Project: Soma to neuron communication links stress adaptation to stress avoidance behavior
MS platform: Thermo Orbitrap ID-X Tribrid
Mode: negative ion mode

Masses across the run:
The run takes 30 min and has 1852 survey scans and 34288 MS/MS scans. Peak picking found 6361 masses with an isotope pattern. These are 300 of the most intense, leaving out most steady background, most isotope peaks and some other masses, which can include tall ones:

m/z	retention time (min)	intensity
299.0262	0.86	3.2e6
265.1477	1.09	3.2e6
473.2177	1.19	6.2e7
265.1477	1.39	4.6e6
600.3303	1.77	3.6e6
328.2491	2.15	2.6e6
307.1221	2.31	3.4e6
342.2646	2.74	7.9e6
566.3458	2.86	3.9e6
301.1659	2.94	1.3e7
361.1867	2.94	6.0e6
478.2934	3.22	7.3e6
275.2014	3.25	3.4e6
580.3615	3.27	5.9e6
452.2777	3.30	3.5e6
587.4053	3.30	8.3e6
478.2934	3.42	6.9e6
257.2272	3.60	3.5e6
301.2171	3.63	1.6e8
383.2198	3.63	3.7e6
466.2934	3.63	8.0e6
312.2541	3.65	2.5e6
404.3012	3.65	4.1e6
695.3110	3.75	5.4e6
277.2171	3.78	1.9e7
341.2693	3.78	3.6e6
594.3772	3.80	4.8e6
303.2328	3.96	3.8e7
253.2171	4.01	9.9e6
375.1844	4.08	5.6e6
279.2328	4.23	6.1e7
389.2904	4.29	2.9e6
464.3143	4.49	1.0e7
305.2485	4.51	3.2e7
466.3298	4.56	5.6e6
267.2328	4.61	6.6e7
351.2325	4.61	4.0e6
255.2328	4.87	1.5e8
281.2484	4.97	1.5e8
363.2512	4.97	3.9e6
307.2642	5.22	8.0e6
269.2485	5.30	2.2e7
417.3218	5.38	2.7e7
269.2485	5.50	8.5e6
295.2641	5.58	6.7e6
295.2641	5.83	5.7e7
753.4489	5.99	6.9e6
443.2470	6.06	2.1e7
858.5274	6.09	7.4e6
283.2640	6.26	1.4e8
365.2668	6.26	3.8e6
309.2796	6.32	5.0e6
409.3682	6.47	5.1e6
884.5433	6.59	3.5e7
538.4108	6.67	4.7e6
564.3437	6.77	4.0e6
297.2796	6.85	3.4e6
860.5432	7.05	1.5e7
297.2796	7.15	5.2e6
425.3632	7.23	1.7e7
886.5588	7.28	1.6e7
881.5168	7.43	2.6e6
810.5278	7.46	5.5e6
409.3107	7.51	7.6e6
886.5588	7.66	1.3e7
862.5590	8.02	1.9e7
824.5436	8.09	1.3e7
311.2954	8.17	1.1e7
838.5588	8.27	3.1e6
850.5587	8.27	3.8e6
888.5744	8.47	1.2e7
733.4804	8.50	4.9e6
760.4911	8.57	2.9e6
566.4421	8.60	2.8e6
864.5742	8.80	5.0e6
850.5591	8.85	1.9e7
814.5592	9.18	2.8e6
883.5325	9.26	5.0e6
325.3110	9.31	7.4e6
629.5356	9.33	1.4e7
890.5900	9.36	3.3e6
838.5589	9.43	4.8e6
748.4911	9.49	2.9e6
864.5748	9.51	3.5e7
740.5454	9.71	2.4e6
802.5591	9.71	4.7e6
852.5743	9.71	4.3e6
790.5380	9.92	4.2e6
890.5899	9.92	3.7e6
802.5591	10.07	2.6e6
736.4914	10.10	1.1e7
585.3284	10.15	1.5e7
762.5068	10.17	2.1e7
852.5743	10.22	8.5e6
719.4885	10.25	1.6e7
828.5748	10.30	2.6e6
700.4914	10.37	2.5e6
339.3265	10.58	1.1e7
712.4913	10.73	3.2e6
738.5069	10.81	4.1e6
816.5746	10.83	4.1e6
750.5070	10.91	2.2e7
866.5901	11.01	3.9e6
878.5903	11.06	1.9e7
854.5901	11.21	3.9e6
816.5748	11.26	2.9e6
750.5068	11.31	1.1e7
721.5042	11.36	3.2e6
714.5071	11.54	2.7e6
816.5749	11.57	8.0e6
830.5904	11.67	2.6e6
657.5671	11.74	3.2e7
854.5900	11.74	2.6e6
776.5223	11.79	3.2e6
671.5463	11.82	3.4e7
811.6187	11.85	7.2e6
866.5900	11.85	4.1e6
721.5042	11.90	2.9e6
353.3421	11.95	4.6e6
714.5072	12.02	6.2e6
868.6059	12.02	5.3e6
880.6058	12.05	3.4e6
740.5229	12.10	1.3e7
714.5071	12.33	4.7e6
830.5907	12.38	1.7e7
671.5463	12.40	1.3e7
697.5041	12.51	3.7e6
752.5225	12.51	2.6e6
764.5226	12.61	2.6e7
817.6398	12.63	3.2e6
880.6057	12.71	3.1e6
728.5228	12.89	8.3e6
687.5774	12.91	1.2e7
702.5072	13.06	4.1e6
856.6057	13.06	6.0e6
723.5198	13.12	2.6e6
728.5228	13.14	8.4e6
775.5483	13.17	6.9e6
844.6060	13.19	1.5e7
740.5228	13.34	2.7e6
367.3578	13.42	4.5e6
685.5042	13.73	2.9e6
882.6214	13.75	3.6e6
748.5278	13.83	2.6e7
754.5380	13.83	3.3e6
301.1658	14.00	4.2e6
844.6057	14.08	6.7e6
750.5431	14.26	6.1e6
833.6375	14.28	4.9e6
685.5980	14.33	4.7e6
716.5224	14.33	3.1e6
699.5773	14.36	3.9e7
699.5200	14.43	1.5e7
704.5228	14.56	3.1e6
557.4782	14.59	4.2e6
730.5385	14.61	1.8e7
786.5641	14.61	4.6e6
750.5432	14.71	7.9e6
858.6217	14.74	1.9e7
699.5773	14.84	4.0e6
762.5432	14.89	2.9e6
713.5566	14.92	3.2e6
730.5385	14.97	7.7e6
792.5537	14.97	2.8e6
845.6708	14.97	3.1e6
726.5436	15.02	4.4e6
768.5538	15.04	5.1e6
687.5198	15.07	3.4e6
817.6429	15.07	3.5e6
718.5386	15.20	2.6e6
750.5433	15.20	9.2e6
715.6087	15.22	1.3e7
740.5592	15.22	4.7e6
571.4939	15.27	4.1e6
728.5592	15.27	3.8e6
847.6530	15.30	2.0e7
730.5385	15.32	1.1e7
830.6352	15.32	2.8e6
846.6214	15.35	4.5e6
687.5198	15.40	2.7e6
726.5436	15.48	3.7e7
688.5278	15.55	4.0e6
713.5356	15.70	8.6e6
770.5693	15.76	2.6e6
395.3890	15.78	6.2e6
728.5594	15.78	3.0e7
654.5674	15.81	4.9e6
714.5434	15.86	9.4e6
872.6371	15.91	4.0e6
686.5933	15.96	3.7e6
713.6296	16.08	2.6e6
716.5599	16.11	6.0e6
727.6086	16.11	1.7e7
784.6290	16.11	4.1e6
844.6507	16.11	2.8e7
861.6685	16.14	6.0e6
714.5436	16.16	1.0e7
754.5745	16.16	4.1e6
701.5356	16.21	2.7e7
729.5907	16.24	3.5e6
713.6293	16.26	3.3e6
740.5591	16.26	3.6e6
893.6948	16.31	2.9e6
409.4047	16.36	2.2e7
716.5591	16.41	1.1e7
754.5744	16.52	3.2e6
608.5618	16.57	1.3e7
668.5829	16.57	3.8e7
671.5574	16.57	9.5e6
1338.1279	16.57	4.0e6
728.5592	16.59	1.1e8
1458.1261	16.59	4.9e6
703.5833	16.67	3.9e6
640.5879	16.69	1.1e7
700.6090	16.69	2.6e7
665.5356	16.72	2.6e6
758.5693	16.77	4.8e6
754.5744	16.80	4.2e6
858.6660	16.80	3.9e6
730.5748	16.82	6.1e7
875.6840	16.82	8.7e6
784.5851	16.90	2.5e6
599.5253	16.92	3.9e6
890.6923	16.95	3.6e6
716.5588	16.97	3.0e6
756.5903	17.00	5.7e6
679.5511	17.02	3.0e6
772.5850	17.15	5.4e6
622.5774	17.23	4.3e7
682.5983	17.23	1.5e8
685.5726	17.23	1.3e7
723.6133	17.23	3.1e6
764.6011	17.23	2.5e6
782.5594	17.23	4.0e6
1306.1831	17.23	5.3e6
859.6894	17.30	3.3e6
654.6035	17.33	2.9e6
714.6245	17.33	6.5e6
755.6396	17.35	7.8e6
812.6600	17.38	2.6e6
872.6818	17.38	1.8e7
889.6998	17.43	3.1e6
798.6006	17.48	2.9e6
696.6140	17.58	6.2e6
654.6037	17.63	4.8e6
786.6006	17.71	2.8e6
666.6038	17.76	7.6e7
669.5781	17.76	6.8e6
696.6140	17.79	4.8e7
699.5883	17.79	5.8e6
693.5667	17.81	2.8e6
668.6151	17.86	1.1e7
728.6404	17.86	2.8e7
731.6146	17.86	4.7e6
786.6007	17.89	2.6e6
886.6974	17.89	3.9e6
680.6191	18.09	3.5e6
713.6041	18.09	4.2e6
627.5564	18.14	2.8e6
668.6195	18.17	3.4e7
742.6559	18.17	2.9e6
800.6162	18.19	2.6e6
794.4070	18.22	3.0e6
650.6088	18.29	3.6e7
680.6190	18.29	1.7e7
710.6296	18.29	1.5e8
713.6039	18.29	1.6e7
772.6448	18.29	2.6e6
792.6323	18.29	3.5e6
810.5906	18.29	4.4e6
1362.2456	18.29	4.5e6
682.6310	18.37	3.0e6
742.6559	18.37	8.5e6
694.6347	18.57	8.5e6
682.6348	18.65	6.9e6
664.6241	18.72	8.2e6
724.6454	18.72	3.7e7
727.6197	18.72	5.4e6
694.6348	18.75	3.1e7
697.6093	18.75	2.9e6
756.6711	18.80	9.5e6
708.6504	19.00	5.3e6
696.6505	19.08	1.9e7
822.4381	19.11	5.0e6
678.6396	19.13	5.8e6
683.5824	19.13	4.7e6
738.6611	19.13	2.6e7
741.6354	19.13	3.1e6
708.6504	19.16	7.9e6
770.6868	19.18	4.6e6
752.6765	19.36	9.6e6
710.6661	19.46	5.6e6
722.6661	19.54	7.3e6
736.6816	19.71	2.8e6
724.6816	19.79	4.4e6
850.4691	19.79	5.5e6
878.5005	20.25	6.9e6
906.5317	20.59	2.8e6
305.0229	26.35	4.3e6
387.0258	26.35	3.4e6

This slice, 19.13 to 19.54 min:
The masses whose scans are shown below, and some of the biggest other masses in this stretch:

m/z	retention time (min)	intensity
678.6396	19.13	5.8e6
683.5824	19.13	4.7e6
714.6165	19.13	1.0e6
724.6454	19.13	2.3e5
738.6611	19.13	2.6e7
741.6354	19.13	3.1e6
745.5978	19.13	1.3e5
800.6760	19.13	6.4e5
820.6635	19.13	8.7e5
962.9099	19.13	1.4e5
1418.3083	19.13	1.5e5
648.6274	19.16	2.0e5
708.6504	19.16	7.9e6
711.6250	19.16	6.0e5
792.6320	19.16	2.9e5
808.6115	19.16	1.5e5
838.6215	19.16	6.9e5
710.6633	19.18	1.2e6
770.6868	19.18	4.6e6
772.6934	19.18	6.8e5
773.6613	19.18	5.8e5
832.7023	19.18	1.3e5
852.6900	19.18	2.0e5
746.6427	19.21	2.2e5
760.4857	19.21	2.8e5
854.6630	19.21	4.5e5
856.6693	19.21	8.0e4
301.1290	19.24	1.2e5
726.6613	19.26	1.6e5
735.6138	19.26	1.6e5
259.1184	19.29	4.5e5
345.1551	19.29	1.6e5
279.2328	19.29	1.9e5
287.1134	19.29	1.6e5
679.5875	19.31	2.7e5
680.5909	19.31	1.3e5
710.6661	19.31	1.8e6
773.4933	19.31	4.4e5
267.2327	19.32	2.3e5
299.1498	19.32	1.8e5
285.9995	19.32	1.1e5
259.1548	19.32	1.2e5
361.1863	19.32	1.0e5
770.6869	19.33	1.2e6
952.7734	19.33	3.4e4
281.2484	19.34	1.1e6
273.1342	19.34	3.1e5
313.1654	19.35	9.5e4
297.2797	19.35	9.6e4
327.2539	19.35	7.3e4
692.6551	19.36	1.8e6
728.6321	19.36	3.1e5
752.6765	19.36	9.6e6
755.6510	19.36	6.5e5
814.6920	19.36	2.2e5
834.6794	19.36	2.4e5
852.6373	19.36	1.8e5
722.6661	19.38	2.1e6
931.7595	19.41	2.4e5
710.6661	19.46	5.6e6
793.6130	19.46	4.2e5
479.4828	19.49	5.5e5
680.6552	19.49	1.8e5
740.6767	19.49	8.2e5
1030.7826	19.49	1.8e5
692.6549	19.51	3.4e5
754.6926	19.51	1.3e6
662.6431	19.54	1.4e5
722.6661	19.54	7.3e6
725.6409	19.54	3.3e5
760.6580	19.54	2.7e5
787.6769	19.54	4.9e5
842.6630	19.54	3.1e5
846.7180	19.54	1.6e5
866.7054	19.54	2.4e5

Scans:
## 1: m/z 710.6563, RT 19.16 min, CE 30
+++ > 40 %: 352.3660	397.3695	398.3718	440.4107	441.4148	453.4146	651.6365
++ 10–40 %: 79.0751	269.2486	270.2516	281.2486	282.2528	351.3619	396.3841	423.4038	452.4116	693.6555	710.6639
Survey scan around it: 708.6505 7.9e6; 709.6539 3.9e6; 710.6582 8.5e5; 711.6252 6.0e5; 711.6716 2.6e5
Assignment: Ion formula probably C44H86NO5-. What was isolated is the M+2 isotope of that ion.

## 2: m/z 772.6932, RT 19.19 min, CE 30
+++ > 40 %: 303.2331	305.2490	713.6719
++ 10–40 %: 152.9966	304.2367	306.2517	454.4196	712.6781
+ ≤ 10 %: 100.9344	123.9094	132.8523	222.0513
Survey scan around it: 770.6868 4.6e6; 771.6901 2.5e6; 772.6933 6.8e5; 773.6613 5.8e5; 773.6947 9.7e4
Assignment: Ion formula probably C46H92NO7-. What was isolated is the M+2 isotope of that ion.

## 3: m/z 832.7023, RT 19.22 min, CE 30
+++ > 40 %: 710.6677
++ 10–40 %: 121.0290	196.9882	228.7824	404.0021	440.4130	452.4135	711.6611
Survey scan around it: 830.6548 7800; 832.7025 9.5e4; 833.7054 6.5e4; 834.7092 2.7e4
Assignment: Ion formula probably C51H94NO7-.
Peaks:
121.0290 C7H5O2-
710.6677 C44H88NO5-

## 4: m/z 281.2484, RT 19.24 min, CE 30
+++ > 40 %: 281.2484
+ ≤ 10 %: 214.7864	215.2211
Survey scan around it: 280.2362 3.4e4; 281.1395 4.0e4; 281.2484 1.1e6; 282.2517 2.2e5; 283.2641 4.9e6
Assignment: Ion formula probably C18H33O2-. A better scan would help confirm this.

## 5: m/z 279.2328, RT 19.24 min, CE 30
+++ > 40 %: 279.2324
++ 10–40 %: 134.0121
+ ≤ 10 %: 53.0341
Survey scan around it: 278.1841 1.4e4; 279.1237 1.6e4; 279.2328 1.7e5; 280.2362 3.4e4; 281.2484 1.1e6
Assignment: Ion formula probably C18H31O2-. Another ion of the same compound would help confirm this.

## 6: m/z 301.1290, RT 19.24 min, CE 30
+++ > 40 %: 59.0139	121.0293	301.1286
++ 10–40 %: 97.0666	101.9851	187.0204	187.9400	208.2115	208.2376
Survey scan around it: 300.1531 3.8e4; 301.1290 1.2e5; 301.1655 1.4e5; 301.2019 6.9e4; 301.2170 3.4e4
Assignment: Composition C14H21O7-; not identified further. A better scan would help confirm this. The spectrum may be mixed.
Peaks:
59.0139 C2H3O2-
97.0666 C6H9O-
121.0293 C7H5O2-
301.1286 precursor

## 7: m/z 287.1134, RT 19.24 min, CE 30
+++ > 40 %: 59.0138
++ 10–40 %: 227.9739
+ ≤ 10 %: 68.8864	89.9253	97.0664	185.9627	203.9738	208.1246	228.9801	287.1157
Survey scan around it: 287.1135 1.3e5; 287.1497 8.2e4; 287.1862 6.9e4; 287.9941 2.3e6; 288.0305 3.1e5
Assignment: Ion formula probably C13H19O7-. The spectrum may be mixed.
Peaks:
59.0138 C2H3O2-
287.1157 precursor

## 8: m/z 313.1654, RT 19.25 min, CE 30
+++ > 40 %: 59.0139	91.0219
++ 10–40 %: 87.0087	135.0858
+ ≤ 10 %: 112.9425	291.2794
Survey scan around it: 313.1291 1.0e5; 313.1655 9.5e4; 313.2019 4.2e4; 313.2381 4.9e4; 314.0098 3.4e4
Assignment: Ion formula probably C16H25O6-. A better scan would help confirm this. Much of the strong signal is not assigned to this ion. The spectrum may be mixed.

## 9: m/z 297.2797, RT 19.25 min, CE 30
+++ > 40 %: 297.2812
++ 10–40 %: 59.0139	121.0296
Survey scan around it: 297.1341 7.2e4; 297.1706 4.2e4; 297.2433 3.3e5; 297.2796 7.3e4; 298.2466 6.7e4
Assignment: Composition C19H37O2-; not identified further. The spectrum may be mixed.

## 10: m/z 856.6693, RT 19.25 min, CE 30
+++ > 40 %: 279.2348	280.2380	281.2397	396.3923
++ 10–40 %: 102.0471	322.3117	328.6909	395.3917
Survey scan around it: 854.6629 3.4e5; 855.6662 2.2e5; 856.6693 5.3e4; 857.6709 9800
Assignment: Ion formula probably C49H93NO8P-. What was isolated is the M+2 isotope of that ion.

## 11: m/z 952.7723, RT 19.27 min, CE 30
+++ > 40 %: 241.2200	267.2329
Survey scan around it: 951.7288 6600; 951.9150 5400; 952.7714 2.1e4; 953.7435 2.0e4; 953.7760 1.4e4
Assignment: Ion formula probably C56H107NO8P-. A better scan would help confirm this.
Peaks:
267.2329 C17H31O2-

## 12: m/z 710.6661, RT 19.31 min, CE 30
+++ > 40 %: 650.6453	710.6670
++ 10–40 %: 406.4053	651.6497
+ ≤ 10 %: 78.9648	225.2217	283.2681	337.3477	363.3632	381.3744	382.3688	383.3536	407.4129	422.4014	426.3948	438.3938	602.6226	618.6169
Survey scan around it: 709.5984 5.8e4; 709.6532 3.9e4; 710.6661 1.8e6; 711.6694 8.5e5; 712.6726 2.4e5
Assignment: Composition C44H88NO5-; not identified further.
Peaks:
363.3632 C25H47O-
381.3744 C25H49O2-
383.3536 C24H47O3-
406.4053 C27H52NO-
422.4014 C27H52NO2-
426.3948 C26H52NO3-
438.3938 C27H52NO3-
602.6226 C41H80NO-
650.6453 C42H84NO3-
710.6670 precursor

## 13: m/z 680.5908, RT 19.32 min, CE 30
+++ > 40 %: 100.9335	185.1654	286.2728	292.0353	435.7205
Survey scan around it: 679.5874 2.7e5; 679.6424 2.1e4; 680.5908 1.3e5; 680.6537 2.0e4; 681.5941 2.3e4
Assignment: Ion formula probably C42H79O6-. What was isolated is the M+1 isotope of that ion.

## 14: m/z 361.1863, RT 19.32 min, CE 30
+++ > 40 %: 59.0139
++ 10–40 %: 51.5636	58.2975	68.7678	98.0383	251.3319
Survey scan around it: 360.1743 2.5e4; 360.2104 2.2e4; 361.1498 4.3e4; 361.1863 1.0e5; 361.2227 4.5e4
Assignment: Composition C17H29O8-; not identified further. A better scan would help confirm this.

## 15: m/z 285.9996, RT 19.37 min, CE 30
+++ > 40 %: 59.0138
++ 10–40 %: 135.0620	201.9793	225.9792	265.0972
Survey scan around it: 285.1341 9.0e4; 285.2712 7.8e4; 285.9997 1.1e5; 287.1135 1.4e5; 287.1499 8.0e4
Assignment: Tentative formulas, best first: C6H10ClN3O6P-, score 0.16. The spectrum may be mixed.

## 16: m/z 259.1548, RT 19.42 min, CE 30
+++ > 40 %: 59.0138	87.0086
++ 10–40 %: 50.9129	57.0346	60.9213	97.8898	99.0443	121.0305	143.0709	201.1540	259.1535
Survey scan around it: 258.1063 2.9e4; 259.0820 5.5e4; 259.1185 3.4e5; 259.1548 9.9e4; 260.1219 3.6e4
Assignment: Composition C13H23O5-; not identified further.
Peaks:
57.0346 C3H5O-
59.0138 C2H3O2-
87.0086 C3H3O3-
99.0443 C5H7O2-
143.0709 C7H11O3-
259.1535 precursor

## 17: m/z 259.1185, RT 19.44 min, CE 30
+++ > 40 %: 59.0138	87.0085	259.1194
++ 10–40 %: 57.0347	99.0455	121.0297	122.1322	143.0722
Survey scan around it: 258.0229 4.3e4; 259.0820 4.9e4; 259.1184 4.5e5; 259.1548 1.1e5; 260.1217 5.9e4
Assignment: Composition C12H19O6-; not identified further.
Peaks:
57.0347 C3H5O-
59.0138 C2H3O2-
87.0085 C3H3O3-
99.0455 C5H7O2-
121.0297 C7H5O2-
143.0722 C7H11O3-
259.1194 precursor

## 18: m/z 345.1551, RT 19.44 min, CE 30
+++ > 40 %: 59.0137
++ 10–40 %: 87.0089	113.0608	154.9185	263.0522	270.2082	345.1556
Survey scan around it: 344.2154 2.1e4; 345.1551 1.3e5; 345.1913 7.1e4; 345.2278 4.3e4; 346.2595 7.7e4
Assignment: Composition C16H25O8-; not identified further.
Peaks:
59.0137 C2H3O2-
87.0089 C3H3O3-
113.0608 C6H9O2-
345.1556 precursor

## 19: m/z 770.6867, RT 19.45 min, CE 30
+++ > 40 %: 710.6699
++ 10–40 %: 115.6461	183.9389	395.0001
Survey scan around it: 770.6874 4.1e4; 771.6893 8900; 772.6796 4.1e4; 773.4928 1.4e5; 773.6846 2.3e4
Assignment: Composition C46H92NO7-; not identified further.

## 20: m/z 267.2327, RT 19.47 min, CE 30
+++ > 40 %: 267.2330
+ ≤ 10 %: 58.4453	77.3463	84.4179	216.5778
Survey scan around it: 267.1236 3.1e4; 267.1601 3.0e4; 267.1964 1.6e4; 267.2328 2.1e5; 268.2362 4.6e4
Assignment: Composition C17H31O2-; not identified further. May be an in-source fragment.

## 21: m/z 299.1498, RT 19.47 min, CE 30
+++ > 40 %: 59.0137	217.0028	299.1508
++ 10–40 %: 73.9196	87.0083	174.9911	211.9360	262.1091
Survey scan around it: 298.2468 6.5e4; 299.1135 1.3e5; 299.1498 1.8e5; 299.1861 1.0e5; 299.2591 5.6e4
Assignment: Ion formula probably C15H23O6-. A better scan would help confirm this. The spectrum may be mixed.

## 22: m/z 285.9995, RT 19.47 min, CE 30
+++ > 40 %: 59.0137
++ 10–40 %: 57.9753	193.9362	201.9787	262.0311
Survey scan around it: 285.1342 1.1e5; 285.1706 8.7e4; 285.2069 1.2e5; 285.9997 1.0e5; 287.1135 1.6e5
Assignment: Tentative formulas, best first: C14H8NO2S2-, score 0.62. If right, neutral C14H9NO2S2, [M-H]-. The spectrum may be mixed.

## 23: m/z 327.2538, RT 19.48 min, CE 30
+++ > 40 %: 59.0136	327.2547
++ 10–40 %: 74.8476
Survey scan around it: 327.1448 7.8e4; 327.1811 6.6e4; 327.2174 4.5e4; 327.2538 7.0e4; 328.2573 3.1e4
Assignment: Composition C19H35O4-; not identified further. A better scan would help confirm this. The spectrum may be mixed.
Peaks:
59.0136 C2H3O2-
327.2547 precursor

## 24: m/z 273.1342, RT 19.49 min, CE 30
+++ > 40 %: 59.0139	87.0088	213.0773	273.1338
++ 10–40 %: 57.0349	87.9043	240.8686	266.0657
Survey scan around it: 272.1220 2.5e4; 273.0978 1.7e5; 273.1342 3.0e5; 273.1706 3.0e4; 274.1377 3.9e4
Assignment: Composition C13H21O6-; not identified further.
Peaks:
57.0349 C3H5O-
59.0139 C2H3O2-
87.0088 C3H3O3-
213.0773 C10H13O5-
273.1338 precursor

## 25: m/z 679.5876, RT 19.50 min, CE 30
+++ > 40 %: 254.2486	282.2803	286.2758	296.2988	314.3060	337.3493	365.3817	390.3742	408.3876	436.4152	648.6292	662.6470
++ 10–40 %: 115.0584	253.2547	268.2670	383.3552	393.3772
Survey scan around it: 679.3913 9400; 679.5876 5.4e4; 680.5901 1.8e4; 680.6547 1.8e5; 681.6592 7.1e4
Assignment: Ion formula probably C42H79O6-. A better scan would help confirm this. Much of the strong signal is not assigned to this ion.

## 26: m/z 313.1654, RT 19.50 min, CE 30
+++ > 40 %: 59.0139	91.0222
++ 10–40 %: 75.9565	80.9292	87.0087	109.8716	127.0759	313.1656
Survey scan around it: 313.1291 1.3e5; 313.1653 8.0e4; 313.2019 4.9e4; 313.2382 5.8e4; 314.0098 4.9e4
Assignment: Composition C16H25O6-; not identified further. Another ion of the same compound would help confirm this.
Peaks:
59.0139 C2H3O2-
87.0087 C3H3O3-
127.0759 C7H11O2-
313.1656 precursor

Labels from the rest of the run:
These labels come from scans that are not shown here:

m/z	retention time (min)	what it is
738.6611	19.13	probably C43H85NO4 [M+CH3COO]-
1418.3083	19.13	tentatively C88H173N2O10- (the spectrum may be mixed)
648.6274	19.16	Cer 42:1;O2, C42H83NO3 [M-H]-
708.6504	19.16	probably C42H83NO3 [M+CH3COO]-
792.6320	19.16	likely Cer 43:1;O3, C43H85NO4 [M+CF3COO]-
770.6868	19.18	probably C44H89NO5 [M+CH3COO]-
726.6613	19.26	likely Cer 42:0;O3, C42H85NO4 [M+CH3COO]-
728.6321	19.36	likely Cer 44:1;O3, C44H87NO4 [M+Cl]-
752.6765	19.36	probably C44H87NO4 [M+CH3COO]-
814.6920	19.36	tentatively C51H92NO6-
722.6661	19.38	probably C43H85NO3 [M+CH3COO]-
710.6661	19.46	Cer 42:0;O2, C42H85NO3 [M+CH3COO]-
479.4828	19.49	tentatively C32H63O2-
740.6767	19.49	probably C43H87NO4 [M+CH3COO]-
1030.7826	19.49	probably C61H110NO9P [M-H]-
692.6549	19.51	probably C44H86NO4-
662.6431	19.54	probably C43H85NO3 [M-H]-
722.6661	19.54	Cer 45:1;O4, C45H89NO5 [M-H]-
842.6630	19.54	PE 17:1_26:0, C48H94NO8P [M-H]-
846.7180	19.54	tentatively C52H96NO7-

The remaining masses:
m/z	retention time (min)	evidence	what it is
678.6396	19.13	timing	probably [M-H]- of the molecule that gives 792.6320 (likely Cer 43:1;O3)
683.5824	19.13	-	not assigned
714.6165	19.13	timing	probably [M+Cl]- of the molecule that gives 792.6320 (likely Cer 43:1;O3)
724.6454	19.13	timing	probably [M+HCOO]- of the molecule that gives 792.6320 (likely Cer 43:1;O3)
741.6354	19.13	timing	probably [M+NO3]- of the molecule that gives 792.6320 (likely Cer 43:1;O3)
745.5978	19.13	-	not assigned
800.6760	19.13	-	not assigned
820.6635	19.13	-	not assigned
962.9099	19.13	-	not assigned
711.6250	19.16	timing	probably [M+NO3]- of the molecule that gives 648.6274 (Cer 42:1;O2)
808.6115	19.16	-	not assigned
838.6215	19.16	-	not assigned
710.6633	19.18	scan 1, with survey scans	probably an isotope peak of 708.6504
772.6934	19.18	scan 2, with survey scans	probably an isotope peak of 770.6868
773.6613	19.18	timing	probably [M+NO3]- of the molecule that gives 770.6868 (C44H89NO5)
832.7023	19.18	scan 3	tentatively C51H94NO7-
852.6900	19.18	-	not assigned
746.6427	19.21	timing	probably [M+Cl]- of the molecule that gives 770.6868 (C44H89NO5)
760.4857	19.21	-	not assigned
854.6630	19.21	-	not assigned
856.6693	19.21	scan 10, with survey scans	probably an isotope peak of 854.6630
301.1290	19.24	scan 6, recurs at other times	probably C14H21O7- (the spectrum may be mixed) (perhaps background, or a peak's tail)
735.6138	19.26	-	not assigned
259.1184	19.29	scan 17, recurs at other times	C12H19O6- (perhaps background, or a peak's tail)
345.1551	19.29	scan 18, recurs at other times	C16H25O8- (perhaps background, or a peak's tail)
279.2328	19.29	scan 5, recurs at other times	tentatively C18H31O2- (perhaps background, or a peak's tail)
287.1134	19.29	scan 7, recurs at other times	tentatively C13H19O7- (the spectrum may be mixed) (perhaps background, or a peak's tail)
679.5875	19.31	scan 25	tentatively C42H79O6- (the spectrum may be mixed)
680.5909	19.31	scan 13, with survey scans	probably an isotope peak of 679.5875
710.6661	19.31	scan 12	C44H88NO5-
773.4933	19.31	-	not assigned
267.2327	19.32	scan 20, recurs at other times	probably C17H31O2- (perhaps background, or a peak's tail)
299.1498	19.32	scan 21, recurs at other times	tentatively C15H23O6- (the spectrum may be mixed) (perhaps background, or a peak's tail)
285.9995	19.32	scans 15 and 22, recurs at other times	not assigned (perhaps background, or a peak's tail)
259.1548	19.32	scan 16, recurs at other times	C13H23O5- (perhaps background, or a peak's tail)
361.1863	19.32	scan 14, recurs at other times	probably C17H29O8- (perhaps background, or a peak's tail)
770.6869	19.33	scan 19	probably C46H92NO7-
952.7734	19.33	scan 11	tentatively C56H107NO8P-
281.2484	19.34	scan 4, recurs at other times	tentatively C18H33O2- (perhaps background, or a peak's tail)
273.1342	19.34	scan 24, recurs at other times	C13H21O6- (perhaps background, or a peak's tail)
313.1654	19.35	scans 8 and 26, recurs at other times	tentatively C16H25O6- (the spectrum may be mixed) (perhaps background, or a peak's tail)
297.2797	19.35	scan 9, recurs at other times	probably C19H37O2- (the spectrum may be mixed) (perhaps background, or a peak's tail)
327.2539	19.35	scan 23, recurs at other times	probably C19H35O4- (the spectrum may be mixed) (perhaps background, or a peak's tail)
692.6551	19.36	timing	probably [M-H]- of the molecule that gives 728.6321 (likely Cer 44:1;O3)
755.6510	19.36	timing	probably [M+NO3]- of the molecule that gives 728.6321 (likely Cer 44:1;O3)
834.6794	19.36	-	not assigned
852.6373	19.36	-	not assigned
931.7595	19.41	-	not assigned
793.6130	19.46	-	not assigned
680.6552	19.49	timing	probably [M-H]- of the molecule that gives 740.6767 (C43H87NO4)
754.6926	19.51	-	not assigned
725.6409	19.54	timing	probably [M+NO3]- of the molecule that gives 662.6431 (C43H85NO3)
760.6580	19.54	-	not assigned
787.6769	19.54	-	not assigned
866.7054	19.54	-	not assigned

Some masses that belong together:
- At 19.16 min, 5 masses probably come from one molecule, likely Cer 43:1;O3 (C43H85NO4): 792.6320 [M+CF3COO]-, 678.6396 [M-H]-, 724.6454 [M+HCOO]-, 714.6165 [M+Cl]- and 741.6354 [M+NO3]-.
- At 19.16 min, 2 masses probably come from one molecule, Cer 42:1;O2 (C42H83NO3): 648.6274 [M-H]- and 711.6250 [M+NO3]-.
- At 19.18 min, 3 masses probably come from one molecule, C44H89NO5: 770.6868 [M+CH3COO]-, 746.6427 [M+Cl]- and 773.6613 [M+NO3]-.
- At 19.36 min, 3 masses probably come from one molecule, likely Cer 44:1;O3 (C44H87NO4): 728.6321 [M+Cl]-, 692.6551 [M-H]- and 755.6510 [M+NO3]-.
- At 19.49 min, 2 masses probably come from one molecule, C43H87NO4: 740.6767 [M+CH3COO]- and 680.6552 [M-H]-.
- At 19.54 min, 2 masses probably come from one molecule, C43H85NO3: 662.6431 [M-H]- and 725.6409 [M+NO3]-.